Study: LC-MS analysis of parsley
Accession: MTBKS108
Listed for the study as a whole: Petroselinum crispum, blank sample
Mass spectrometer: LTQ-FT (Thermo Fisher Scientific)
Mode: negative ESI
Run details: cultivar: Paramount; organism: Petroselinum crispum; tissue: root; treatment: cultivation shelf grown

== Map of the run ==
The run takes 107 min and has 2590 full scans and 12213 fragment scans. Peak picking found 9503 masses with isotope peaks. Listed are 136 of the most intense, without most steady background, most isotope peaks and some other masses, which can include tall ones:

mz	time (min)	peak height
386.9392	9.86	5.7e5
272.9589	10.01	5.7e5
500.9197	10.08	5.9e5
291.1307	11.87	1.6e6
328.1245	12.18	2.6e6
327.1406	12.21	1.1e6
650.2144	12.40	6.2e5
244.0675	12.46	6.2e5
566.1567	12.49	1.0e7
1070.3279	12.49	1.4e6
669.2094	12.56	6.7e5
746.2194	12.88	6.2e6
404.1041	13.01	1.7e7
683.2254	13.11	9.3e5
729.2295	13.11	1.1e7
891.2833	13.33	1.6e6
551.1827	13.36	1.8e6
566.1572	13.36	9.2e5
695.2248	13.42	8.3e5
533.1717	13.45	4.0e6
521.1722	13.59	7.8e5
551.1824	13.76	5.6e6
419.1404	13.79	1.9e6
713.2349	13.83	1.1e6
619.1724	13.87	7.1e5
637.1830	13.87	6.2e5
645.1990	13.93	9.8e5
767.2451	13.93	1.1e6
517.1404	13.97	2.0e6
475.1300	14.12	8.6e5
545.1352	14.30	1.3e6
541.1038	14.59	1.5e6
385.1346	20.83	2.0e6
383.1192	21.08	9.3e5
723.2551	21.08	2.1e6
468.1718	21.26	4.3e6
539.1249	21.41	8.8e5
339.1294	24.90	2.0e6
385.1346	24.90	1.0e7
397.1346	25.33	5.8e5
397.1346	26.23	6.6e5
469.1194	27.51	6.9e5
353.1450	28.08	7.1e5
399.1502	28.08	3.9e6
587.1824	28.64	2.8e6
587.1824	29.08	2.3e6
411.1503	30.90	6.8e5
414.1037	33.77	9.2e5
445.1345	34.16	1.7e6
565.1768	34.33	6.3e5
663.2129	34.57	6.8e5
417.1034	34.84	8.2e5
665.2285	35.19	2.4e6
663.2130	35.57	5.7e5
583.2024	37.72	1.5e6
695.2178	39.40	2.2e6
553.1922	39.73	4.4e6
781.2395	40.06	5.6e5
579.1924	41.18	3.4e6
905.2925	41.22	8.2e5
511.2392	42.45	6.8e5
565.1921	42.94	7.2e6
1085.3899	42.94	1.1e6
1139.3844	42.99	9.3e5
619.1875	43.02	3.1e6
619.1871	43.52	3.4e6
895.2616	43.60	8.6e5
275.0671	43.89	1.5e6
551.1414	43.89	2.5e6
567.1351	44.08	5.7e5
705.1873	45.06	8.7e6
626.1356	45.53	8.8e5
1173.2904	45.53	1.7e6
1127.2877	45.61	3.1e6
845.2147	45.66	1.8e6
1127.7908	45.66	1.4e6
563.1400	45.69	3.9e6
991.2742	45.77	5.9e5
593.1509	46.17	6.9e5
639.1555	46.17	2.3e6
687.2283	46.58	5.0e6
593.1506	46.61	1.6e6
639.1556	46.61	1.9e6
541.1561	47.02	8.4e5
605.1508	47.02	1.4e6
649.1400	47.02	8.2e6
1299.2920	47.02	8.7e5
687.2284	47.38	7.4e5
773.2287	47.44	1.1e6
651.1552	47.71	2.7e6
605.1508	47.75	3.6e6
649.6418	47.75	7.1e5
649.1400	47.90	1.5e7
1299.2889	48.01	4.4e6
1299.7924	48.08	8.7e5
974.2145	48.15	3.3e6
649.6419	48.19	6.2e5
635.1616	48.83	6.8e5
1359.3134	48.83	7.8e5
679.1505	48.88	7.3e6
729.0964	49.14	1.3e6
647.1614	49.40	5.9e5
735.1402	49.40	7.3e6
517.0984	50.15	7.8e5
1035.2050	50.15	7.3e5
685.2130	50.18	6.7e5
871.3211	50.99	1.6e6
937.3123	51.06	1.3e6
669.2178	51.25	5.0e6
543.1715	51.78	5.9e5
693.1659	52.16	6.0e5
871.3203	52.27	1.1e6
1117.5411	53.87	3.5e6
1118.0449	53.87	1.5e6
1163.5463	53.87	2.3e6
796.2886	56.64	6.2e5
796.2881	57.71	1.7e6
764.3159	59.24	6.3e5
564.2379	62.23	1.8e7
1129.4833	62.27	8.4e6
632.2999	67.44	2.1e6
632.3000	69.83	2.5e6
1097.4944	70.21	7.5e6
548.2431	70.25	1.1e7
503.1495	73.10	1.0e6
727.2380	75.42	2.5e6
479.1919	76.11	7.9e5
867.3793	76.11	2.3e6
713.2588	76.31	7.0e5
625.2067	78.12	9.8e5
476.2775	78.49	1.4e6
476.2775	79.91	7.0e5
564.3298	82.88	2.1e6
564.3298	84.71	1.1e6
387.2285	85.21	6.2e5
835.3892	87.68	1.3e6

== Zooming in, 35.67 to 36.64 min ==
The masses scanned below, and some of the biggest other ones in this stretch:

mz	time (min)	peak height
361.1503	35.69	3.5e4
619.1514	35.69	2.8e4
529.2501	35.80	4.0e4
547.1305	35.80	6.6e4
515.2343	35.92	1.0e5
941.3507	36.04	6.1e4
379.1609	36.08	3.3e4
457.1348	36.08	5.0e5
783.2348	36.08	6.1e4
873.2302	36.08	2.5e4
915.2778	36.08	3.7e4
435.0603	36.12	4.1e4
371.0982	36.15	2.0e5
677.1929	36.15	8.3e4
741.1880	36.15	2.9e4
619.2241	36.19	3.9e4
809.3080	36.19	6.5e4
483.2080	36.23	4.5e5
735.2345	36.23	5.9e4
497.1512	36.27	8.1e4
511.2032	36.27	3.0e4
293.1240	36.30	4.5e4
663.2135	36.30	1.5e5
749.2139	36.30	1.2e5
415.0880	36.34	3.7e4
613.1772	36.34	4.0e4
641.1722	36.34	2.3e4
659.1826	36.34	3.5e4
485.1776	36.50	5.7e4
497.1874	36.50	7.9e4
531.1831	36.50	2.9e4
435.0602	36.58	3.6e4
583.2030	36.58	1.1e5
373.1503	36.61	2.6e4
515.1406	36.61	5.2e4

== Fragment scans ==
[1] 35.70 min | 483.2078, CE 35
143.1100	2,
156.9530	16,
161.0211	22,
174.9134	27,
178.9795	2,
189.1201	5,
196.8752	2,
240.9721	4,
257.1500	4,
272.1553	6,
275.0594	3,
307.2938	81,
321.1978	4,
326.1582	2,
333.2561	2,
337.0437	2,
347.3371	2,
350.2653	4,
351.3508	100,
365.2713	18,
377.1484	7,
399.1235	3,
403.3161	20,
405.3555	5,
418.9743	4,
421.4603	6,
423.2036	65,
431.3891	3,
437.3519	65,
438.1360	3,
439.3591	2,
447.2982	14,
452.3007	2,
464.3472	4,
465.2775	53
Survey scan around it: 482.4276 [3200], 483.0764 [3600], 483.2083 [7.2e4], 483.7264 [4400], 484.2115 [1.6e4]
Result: Composition C20H35O13-; not identified further. A better scan would help confirm this. Some main peaks are unassigned, so the spectrum may be mixed.

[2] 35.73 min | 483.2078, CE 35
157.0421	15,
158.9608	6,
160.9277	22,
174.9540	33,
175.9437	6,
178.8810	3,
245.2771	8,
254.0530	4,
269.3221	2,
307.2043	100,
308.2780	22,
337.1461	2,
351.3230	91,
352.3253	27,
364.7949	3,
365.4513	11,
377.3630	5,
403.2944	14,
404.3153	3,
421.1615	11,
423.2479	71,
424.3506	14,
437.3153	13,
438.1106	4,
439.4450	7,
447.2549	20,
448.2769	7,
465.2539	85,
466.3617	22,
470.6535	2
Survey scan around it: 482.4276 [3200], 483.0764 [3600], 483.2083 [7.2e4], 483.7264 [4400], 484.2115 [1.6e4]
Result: Composition C20H35O13-; not identified further. A better scan would help confirm this. Some main peaks are unassigned, so the spectrum may be mixed.

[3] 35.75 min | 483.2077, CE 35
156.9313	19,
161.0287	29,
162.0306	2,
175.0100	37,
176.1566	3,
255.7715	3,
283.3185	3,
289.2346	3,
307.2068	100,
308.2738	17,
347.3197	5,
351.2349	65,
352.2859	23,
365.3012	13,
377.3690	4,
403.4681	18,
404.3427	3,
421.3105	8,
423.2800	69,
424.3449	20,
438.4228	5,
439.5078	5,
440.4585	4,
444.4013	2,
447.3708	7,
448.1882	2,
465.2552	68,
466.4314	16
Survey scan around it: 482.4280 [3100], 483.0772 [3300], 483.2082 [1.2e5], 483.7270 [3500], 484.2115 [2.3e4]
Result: Composition C20H35O13-; not identified further. A better scan would help confirm this. Some main peaks are unassigned, so the spectrum may be mixed.

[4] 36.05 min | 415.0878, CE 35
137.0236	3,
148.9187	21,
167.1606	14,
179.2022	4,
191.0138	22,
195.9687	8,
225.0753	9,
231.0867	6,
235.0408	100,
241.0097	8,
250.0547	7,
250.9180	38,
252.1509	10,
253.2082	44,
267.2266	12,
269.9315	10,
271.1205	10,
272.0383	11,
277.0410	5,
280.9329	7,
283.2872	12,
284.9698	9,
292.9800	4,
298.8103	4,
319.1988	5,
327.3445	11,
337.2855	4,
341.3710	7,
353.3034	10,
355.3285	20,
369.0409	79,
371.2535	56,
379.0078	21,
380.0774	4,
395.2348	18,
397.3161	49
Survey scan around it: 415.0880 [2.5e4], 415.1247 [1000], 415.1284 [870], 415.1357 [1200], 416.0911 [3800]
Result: Ion formula probably C17H19O12-. Some main peaks are unassigned, so the spectrum may be mixed.

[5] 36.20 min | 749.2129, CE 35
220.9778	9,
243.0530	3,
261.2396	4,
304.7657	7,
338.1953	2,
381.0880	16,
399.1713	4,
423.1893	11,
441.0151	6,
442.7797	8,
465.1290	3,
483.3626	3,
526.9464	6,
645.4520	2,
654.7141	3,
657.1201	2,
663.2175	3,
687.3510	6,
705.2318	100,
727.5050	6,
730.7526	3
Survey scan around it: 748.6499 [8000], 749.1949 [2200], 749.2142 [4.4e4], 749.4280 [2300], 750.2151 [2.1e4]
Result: Ion formula probably C31H41O21-.

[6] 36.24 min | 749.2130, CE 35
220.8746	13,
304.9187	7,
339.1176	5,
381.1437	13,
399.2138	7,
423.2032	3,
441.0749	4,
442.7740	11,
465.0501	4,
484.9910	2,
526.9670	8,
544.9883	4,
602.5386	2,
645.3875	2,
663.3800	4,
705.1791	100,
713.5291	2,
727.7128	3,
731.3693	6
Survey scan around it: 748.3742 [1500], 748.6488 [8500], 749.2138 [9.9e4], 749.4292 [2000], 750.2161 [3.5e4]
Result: Ranked ion formulas (unconfirmed): C25H42N4O20P- 0.54. Top candidate: [M-H]- of C25H43N4O20P. Under C25H42N4O20P-: assigned ions: 705.1791 C24H38N2O20P-, 381.1437 C14H26N2O8P-, 339.1176 C8H24N2O10P-. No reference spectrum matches.

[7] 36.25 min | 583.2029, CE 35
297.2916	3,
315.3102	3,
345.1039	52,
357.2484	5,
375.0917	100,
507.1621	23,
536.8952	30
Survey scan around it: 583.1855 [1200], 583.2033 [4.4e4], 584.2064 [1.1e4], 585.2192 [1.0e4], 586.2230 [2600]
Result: Ion formula probably C27H35O14-.
Annotated peaks:
- m/z 375.0917 C15H19O11-
- m/z 345.1039 C11H21O12-

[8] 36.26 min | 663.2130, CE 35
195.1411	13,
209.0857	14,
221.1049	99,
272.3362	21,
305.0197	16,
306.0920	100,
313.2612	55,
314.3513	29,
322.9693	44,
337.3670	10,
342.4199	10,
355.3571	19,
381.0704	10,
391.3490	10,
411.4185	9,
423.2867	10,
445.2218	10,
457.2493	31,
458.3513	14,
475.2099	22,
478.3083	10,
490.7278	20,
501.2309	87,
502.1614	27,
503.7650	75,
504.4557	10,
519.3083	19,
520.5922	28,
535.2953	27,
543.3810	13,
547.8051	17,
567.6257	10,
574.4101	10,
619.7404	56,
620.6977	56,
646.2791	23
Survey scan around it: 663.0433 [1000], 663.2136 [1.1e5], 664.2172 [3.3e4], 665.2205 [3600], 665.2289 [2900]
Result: Ion formula probably C28H39O18-. A better scan would help confirm this. Some main peaks are unassigned, so the spectrum may be mixed.

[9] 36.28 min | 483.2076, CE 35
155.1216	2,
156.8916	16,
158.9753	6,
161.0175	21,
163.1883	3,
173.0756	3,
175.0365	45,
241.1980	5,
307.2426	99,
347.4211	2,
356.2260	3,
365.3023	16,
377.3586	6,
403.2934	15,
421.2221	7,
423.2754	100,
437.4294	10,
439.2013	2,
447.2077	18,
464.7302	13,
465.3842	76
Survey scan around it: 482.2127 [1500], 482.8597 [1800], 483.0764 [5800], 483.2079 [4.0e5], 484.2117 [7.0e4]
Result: Composition C20H35O13-; not identified further. A better scan would help confirm this. Some main peaks are unassigned, so the spectrum may be mixed.

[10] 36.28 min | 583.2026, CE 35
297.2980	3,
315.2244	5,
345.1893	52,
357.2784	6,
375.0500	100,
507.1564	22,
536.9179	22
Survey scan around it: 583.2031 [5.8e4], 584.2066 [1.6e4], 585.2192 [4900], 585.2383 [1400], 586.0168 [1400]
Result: Ion formula probably C27H35O14-. A better scan would help confirm this. Some main peaks are unassigned, so the spectrum may be mixed.

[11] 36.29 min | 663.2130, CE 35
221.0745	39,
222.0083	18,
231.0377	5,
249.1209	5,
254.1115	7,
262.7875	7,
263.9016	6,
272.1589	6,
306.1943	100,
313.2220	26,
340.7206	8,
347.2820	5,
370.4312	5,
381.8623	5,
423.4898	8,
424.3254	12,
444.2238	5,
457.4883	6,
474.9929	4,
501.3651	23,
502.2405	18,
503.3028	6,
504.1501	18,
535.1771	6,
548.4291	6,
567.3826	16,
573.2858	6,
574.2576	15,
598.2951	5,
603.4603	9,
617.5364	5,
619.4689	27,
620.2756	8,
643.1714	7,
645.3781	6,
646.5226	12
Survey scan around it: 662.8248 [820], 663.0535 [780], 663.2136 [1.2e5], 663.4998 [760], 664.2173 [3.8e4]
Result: Ion formula probably C28H39O18-. A better scan would help confirm this. Some main peaks are unassigned, so the spectrum may be mixed.

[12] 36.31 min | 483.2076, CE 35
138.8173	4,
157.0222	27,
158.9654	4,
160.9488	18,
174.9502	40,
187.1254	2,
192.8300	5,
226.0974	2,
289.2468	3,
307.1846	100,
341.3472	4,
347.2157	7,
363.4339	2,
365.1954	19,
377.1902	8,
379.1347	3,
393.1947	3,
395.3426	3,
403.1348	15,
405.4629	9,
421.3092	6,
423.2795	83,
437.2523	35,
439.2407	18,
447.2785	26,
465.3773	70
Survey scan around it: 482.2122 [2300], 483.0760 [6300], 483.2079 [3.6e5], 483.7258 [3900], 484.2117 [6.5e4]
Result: Composition C20H35O13-; not identified further. A better scan would help confirm this. Some main peaks are unassigned, so the spectrum may be mixed.

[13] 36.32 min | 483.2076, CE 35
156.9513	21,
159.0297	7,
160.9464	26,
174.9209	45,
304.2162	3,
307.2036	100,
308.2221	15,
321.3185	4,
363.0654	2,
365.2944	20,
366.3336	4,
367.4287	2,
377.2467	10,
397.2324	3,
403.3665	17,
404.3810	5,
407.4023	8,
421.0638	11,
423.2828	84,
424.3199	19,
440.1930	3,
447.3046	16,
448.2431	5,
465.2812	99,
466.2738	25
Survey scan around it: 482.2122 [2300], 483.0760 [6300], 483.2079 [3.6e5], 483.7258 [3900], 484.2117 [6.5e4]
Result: Composition C20H35O13-; not identified further. A better scan would help confirm this. Some main peaks are unassigned, so the spectrum may be mixed.

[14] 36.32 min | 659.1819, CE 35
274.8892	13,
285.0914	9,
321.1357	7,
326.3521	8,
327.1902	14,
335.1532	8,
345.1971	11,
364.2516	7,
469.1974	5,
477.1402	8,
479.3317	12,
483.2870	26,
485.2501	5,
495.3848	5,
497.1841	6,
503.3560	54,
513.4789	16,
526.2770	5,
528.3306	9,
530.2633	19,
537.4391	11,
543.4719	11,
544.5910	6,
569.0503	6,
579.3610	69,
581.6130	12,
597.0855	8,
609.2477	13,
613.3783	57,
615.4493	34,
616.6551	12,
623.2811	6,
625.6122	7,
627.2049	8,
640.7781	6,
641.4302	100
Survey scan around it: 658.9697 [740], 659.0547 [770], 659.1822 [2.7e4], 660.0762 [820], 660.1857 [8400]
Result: Ion formula probably C28H35O18-. Some main peaks are unassigned, so the spectrum may be mixed.

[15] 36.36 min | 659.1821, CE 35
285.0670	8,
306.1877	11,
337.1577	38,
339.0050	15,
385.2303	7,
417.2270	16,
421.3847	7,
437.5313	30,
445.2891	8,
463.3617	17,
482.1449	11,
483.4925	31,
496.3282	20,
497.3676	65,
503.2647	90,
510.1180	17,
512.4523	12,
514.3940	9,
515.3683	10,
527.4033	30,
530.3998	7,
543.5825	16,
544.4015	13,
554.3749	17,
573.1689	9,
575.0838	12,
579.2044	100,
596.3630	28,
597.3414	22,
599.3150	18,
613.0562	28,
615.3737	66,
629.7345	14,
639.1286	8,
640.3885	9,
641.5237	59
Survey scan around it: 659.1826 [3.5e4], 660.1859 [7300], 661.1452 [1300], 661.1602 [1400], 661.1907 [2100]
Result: Ion formula probably C28H35O18-. This ion alone may not settle the call. Some main peaks are unassigned, so the spectrum may be mixed.

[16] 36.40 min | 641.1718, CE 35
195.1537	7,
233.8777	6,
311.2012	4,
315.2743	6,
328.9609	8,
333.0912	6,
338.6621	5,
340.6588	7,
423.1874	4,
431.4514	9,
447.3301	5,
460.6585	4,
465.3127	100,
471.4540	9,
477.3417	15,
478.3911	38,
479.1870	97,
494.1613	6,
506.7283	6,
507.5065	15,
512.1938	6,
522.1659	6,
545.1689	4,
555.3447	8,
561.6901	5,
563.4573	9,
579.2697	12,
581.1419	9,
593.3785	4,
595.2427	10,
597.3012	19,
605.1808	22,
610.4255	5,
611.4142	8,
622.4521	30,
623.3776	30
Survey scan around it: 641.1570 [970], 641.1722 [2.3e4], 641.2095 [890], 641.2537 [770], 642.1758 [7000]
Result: Ion formula probably C28H33O17-. Some main peaks are unassigned, so the spectrum may be mixed.

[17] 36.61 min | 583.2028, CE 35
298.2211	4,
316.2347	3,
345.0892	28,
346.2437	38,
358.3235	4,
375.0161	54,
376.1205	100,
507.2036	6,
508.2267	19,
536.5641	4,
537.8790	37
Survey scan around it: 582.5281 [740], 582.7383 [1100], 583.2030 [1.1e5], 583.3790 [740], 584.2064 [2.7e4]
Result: Formula: undetermined. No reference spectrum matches.

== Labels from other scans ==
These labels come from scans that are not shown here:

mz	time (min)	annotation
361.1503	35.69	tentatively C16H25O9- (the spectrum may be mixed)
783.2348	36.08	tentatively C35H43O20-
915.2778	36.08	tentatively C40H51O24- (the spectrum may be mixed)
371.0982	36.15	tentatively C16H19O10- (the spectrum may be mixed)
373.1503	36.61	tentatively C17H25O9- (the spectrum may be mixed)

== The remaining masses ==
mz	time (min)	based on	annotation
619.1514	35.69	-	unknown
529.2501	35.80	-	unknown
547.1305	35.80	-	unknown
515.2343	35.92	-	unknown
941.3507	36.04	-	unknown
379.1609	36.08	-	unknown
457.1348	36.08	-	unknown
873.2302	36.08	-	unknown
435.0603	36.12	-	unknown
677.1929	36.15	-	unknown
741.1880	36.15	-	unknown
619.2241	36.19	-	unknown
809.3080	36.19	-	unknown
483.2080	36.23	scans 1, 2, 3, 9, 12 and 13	probably C20H35O13- (the spectrum may be mixed)
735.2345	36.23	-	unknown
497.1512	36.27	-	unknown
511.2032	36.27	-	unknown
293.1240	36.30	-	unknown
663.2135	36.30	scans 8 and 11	tentatively C28H39O18- (the spectrum may be mixed)
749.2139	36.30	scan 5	tentatively C31H41O21-
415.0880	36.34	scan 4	tentatively C17H19O12- (the spectrum may be mixed)
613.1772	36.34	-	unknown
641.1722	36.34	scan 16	tentatively C28H33O17- (the spectrum may be mixed)
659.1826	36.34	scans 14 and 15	tentatively C28H35O18- (the spectrum may be mixed)
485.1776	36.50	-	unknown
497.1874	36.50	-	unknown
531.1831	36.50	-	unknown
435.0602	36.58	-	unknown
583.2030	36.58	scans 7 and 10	tentatively C27H35O14-
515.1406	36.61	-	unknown